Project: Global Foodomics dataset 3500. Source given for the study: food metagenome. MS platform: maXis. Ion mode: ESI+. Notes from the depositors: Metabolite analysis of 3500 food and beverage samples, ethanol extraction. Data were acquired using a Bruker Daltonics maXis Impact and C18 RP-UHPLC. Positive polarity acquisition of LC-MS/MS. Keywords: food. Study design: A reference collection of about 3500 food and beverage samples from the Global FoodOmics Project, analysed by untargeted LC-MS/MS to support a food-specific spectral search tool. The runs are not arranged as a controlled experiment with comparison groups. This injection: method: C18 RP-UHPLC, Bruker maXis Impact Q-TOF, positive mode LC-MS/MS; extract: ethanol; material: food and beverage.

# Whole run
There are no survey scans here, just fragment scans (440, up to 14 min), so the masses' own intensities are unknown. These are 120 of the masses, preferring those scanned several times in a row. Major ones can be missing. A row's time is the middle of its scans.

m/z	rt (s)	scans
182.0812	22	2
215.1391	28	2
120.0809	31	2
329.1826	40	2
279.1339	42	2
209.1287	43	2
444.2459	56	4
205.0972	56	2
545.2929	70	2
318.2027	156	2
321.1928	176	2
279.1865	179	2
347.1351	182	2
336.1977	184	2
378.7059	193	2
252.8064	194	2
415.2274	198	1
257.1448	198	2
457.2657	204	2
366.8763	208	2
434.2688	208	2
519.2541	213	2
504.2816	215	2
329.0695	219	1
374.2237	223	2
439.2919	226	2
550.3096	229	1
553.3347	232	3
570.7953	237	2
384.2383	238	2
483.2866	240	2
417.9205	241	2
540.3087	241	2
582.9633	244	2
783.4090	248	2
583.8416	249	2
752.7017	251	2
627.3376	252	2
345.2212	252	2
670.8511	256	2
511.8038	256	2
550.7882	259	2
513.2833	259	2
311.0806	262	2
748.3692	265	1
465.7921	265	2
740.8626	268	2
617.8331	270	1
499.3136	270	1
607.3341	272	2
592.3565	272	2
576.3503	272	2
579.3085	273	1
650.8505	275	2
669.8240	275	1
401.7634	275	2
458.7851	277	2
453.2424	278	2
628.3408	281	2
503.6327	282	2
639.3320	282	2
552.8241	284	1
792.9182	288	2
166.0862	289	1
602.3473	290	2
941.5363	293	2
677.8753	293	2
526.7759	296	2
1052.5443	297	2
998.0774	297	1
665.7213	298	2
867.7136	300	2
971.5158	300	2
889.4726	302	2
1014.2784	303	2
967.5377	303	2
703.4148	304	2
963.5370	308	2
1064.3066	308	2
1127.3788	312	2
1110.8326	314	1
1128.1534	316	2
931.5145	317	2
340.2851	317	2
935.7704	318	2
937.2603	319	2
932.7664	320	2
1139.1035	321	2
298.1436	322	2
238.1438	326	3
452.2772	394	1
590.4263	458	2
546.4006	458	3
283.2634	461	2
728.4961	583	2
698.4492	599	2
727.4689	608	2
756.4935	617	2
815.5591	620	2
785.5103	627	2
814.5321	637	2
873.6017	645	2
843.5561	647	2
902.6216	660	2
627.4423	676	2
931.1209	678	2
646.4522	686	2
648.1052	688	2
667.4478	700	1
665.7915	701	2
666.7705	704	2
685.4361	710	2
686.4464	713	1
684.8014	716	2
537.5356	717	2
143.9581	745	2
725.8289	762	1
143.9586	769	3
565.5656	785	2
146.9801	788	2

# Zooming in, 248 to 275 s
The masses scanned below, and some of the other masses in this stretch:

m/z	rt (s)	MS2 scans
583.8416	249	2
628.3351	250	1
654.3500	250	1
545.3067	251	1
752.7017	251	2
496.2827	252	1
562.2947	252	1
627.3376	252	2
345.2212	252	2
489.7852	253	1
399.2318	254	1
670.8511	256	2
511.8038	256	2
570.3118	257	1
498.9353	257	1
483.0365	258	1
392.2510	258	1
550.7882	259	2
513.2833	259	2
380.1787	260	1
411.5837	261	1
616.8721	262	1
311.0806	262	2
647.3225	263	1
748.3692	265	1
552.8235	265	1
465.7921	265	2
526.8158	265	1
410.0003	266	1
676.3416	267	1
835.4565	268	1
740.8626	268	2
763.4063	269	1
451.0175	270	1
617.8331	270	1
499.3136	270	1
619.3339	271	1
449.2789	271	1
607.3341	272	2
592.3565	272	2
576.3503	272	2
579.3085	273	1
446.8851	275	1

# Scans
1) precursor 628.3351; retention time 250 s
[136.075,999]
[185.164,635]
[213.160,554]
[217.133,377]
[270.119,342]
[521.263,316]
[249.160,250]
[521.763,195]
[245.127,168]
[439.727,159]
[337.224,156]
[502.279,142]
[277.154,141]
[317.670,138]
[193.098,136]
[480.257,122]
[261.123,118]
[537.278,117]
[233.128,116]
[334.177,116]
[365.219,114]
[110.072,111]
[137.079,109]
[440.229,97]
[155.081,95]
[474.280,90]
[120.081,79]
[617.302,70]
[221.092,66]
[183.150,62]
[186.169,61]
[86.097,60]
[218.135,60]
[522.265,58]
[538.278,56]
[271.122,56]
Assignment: Likely formula C32H45N5O8 ([M+H]+, ion C32H46N5O8+).
Annotated peaks: 86.097 = C5H12N+; 110.072 = C5H8N3+; 120.081 = C8H10N+; 136.075 = C8H10NO+; 155.081 = C7H11N2O2+; 183.150 = C10H19N2O+; 185.164 = C10H21N2O+; 193.098 = C10H13N2O2+; 213.160 = C11H21N2O2+; 217.133 = C13H17N2O+; 221.092 = C11H13N2O3+; 233.128 = C13H17N2O2+; 245.127 = C12H15N5O+•; 249.160 = C14H21N2O2+; 261.123 = C14H17N2O3+; 277.154 = C15H21N2O3+; 334.177 = C17H24N3O4+; 337.224 = C17H29N4O3+; 474.280 = C22H40N3O8+ loss of C10H6N2; 480.257 = C23H36N4O7+•; 502.279 = C28H40NO7+ loss of C4H6N4O; 537.278 = C25H39N5O8+•

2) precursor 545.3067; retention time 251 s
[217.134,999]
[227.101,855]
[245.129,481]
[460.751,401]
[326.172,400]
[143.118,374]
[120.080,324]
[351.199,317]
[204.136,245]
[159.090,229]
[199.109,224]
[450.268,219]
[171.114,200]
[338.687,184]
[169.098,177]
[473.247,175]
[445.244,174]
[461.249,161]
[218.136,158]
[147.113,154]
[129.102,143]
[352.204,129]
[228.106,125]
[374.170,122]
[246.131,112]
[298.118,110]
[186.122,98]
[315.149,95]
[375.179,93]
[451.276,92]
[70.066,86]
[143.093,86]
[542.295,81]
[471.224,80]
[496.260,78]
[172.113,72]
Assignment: Likely formula C27H40N6O6 ([M+H]+, ion C27H41N6O6+). A better scan would help confirm this.
Chance of each structure for C27H40N6O6 [M+H]+: CC(C)CC(NC(=O)C(NC(=O)C(CCC(N)=O)NC(=O)C(N)Cc1c[nH]c2ccccc12)C(C)C)C(=O)O (in silico) (0.09); CCC(C)C(NC(=O)C(NC(=O)C(CCC(N)=O)NC(=O)C(N)Cc1c[nH]c2ccccc12)C(C)C)C(=O)O (in silico) (0.05); not listed (0.86)
Annotated peaks: 120.080 = C8H10N+; 129.102 = C6H13N2O+; 143.093 = C5H11N4O+; 143.118 = C7H15N2O+; 147.113 = C6H15N2O2+; 169.098 = C8H13N2O2+; 171.114 = C8H15N2O2+; 172.113 = C12H14N+; 199.109 = C9H15N2O3+; 217.134 = C13H17N2O+; 227.101 = C8H13N5O3+•; 245.129 = C14H17N2O2+; 298.118 = C16H16N3O3+; 326.172 = C15H24N3O5+; 351.199 = C12H27N6O6+ loss of C15H14; 445.244 = C23H33N4O5+ loss of C4H8N2O; 471.224 = C24H31N4O6+ loss of C3H10N2

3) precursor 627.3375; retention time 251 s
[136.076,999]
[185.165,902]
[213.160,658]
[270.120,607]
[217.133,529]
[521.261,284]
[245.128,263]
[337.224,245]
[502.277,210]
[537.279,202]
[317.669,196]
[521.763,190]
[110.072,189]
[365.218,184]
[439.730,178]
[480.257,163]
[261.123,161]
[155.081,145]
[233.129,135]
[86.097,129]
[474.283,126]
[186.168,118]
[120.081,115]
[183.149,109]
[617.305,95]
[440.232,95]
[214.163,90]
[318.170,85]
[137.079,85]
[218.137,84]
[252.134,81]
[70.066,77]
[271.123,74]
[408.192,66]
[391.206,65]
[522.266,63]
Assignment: Small ions: 155.081 C7H11N2O2+, 136.076 C8H10NO+, 120.081 C8H10N+, 110.072 C5H8N3+, 86.097 C5H12N+. No confident formula. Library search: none.

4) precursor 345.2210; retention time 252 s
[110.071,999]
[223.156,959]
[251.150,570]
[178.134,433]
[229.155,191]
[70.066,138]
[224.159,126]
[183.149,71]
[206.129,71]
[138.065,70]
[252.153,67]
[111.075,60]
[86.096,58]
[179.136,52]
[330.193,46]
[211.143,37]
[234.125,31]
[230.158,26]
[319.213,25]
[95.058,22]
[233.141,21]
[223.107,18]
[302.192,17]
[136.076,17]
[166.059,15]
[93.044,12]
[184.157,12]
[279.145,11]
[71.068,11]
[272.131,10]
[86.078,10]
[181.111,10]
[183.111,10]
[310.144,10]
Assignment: Likely magnesium adduct ion: MgC13H34N2O5Na+.

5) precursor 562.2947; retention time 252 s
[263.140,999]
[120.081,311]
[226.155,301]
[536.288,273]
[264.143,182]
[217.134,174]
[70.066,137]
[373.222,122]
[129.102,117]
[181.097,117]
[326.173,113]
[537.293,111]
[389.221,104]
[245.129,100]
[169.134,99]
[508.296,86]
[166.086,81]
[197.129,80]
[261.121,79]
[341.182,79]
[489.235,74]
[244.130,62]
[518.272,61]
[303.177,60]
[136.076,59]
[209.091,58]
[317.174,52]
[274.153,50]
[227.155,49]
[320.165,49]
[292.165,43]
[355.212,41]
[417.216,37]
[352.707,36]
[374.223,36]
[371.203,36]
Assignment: Small ions: 136.076 C8H10NO+, 120.081 C8H10N+. Candidate ion formulas, none certain: C29H44N3O6S+, score 0.24. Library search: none.

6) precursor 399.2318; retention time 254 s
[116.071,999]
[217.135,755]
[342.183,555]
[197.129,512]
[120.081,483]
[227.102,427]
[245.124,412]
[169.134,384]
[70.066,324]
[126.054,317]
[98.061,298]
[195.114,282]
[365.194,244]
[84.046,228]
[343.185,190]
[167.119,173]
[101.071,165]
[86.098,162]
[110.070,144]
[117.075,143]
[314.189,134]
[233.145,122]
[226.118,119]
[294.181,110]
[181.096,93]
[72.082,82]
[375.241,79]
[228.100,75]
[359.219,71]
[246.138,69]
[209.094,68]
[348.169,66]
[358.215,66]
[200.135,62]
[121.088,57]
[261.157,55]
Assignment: Small ions: 169.134 C9H17N2O+, 167.119 C9H15N2O+, 120.081 C8H10N+, 116.071 C5H10NO2+, 101.071 C4H9N2O+. No confident formula. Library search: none.

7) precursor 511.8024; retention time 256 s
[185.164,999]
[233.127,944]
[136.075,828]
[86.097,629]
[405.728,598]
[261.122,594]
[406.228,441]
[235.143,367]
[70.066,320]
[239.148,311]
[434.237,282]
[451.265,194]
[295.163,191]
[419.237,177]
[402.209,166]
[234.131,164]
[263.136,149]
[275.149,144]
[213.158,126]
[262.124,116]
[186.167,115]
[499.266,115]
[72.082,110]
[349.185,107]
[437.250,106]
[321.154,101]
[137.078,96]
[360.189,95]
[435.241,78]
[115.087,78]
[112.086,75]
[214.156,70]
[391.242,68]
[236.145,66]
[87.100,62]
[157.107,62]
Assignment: Small ions: 115.087 C5H11N2O+, 112.086 C5H10N3+, 86.097 C5H12N+. No confident formula. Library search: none.

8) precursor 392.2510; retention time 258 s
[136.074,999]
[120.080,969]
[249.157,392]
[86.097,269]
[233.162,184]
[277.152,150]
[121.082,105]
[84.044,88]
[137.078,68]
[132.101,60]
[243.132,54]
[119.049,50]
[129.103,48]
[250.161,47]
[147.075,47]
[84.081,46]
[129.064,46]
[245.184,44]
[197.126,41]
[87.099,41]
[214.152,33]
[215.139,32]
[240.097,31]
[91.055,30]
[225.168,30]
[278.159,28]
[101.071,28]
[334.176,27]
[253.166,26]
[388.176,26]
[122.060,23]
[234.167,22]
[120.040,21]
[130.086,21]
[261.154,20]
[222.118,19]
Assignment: Ion formula probably C19H35N3NaO4+. Another ion of the same compound would help confirm this.
Annotated peaks: 84.044 = C4H6NO+; 84.081 = C5H10N+; 86.097 = C5H12N+; 119.049 = C8H7O+; 129.064 = C3H10N2NaO2+; 129.103 = C6H13N2O+; 132.101 = C6H14NO2+; 136.074 = C6H11NNaO+; 197.126 = C8H18N2NaO2+ loss of C11H17NO2; 233.162 = C12H22N2NaO+ loss of C7H13NO3; 243.132 = C9H20N2NaO4+ loss of C10H15N; 249.157 = C12H22N2NaO2+ loss of C7H13NO2; 277.152 = C13H22N2NaO3+ loss of C6H13NO

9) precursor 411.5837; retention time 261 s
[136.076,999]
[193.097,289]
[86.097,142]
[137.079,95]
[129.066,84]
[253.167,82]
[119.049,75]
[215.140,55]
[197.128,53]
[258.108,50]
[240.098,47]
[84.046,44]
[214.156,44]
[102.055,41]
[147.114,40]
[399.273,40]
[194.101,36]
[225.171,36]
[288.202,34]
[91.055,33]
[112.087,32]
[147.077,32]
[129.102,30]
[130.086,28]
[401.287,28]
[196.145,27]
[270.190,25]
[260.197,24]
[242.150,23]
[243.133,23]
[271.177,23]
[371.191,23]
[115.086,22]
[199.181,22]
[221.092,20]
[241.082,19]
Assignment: Small ions: 136.076 C8H10NO+, 129.066 C5H9N2O2+. No confident formula. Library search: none.

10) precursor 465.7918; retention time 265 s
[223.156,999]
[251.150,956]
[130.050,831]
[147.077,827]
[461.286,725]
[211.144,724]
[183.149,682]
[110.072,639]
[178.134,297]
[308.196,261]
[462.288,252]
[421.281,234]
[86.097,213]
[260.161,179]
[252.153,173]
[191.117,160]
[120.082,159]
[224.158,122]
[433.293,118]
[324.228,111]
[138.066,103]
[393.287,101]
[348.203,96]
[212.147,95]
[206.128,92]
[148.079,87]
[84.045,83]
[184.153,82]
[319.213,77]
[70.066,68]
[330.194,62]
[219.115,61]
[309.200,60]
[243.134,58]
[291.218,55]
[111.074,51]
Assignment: Small ions: 147.077 C5H11N2O3+, 138.066 C6H8N3O+, 130.050 C5H8NO3+, 86.097 C5H12N+, 84.045 C4H6NO+, 70.066 C4H8N+. No confident formula. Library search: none.

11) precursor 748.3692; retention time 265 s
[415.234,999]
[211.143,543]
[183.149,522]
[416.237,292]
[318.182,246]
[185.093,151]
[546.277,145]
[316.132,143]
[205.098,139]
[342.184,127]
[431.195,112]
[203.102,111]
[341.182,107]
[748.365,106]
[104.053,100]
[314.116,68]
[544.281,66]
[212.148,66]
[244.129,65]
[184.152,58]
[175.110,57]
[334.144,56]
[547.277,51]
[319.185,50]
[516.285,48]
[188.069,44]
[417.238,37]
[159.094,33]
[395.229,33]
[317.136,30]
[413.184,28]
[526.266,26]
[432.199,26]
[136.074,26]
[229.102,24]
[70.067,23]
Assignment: Tentatively CSCCC(NC(=O)C(NC(=O)C(N)C(C)O)C(C)O)C(=O)N1CCCC1C(=O)NC(CC(C)C)C(=O)NC(Cc1c[nH]c2ccccc12)C(=O)O or a related isomer (C35H53N7O9S, [M+H]+).
Annotated peaks: 104.053 = C4H10NS+; 183.149 = C10H19N2O+; 185.093 = C8H13N2O3+; 205.098 = C11H13N2O2+; 211.143 = C11H19N2O2+; 244.129 = C10H18N3O4+; 314.116 = C17H12N7+; 318.182 = C17H24N3O3+; 342.184 = C16H28N3O3S+; 547.277 = C27H39N4O8+; 748.365 = C35H54N7O9S+ precursor

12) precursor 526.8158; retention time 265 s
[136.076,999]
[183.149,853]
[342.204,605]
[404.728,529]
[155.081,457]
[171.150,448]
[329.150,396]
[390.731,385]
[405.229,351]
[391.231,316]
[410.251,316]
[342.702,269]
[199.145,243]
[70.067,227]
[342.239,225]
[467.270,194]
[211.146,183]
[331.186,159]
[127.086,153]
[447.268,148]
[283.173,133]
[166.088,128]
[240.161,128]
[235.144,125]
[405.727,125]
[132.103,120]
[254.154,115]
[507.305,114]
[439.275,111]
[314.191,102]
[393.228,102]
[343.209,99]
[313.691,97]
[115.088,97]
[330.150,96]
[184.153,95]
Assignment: Small ions: 171.150 C9H19N2O+, 136.076 C8H10NO+. No confident formula. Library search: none.

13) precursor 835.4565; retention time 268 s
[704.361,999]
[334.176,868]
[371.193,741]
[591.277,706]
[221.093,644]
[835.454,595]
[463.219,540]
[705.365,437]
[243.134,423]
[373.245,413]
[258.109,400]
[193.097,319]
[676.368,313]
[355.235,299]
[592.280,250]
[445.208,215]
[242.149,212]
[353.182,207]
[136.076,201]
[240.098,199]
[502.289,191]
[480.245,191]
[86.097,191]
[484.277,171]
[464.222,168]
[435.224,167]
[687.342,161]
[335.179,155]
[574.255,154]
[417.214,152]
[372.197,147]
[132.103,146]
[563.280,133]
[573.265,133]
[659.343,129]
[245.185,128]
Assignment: Likely formula C39H62N8O12 ([M+H]+, ion C39H63N8O12+). Likely class: Carboxylic acids and derivatives.
Annotated peaks: 86.097 = C5H12N+; 132.103 = C6H14NO2+; 136.076 = C8H10NO+; 193.097 = C10H13N2O2+; 221.093 = C11H13N2O3+; 240.098 = C10H14N3O4+; 242.149 = C11H20N3O3+; 243.134 = C11H19N2O4+; 258.109 = C10H16N3O5+; 334.176 = C17H24N3O4+; 502.289 = C22H40N5O8+; 591.277 = C27H39N6O9+; 704.361 = C33H50N7O10+ loss of C6H13NO2; 835.454 = C39H63N8O12+ precursor

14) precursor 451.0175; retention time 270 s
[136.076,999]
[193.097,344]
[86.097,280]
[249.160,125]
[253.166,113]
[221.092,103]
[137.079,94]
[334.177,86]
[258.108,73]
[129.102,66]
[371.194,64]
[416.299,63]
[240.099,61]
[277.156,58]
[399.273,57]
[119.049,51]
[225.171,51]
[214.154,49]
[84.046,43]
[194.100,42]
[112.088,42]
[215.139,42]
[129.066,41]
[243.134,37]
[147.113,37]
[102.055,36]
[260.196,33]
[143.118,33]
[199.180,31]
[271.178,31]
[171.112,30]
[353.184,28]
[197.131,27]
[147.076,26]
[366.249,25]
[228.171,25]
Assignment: Small ions: 136.076 C8H10NO+, 129.102 C6H13N2O+, 86.097 C5H12N+. No confident formula. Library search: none.

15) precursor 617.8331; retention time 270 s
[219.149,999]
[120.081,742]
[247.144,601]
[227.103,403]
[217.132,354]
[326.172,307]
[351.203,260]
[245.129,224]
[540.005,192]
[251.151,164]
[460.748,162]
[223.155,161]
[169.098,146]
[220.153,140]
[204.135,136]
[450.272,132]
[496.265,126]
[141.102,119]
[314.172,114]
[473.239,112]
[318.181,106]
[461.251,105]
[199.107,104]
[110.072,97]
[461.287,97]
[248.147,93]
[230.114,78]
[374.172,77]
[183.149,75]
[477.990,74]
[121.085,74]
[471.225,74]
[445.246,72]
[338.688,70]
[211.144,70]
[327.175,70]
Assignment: Small ions: 169.098 C8H13N2O2+, 120.081 C8H10N+. No confident formula. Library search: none.

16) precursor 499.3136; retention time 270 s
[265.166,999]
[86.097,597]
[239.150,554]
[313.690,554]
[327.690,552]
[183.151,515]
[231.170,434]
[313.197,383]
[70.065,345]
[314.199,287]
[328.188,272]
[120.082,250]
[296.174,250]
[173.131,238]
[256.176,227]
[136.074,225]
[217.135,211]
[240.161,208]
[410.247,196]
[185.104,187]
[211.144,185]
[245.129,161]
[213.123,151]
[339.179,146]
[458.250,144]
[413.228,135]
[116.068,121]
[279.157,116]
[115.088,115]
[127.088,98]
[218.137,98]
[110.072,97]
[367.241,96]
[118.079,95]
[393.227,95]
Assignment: Small ions: 110.072 C5H8N3+, 70.065 C4H8N+. No confident formula. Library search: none.

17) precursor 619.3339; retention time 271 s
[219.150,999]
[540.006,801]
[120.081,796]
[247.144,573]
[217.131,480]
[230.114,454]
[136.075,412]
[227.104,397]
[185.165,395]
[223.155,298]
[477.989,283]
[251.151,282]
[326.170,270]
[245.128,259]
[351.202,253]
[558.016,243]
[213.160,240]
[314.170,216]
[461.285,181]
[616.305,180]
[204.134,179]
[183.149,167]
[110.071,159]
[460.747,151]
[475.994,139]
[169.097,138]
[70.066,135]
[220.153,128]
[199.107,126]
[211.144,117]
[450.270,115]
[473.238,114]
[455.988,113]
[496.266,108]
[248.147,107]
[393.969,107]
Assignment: Small ions: 169.097 C8H13N2O2+, 120.081 C8H10N+, 110.071 C5H8N3+. No confident formula. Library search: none.

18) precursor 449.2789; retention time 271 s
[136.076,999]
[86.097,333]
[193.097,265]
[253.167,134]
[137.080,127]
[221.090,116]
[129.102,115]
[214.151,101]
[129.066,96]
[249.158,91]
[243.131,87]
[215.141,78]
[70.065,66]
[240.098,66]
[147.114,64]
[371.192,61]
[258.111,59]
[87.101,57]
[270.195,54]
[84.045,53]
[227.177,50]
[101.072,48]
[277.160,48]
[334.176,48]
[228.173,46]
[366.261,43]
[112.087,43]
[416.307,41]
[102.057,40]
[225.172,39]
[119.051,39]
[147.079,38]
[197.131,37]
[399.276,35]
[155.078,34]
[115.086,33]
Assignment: Small ions: 136.076 C8H10NO+, 129.066 C5H9N2O2+, 86.097 C5H12N+, 84.045 C4H6NO+, 70.065 C4H8N+. No confident formula. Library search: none.

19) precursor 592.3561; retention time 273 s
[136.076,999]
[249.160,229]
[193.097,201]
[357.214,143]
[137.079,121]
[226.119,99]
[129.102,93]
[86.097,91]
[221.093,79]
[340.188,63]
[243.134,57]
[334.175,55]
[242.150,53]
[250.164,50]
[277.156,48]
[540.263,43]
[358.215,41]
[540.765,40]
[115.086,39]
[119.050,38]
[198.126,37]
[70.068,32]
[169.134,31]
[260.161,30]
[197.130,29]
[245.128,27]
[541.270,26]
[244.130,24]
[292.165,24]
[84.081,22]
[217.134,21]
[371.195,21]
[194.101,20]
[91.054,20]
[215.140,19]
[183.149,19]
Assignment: Small ions: 136.076 C8H10NO+, 129.102 C6H13N2O+. No confident formula. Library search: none.

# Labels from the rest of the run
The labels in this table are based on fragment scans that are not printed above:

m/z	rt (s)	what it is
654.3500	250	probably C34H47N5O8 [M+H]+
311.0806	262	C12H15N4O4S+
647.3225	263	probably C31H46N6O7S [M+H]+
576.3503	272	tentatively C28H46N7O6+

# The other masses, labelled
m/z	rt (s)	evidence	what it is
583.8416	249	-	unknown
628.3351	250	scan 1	probably C32H45N5O8 [M+H]+
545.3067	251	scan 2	probably C27H40N6O6 [M+H]+
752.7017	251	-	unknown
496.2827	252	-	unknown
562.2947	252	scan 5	unknown
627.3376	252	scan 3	unknown
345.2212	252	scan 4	probably a magnesium adduct ion
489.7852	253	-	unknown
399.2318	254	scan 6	unknown
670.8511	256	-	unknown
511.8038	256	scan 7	unknown
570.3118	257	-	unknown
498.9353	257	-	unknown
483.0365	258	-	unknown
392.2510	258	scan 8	tentatively C19H35N3NaO4+
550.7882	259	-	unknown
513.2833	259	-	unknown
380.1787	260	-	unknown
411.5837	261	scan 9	unknown
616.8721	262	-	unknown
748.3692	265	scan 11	tentatively CSCCC(NC(=O)C(NC(=O)C(N)C(C)O)C(C)O)C(=O)N1CCCC1C(=O)NC(CC(C)C)C(=O)NC(Cc1c[nH]c2ccccc12)C(=O)O or an isomer, C35H53N7O9S [M+H]+
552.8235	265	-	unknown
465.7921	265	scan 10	unknown
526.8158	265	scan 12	unknown
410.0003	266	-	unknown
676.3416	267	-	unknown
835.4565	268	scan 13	probably C39H62N8O12 [M+H]+
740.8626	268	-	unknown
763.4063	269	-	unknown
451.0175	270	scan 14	unknown
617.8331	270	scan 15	unknown
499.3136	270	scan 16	unknown
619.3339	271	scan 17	unknown
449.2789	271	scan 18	unknown
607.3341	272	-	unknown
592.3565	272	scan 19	unknown
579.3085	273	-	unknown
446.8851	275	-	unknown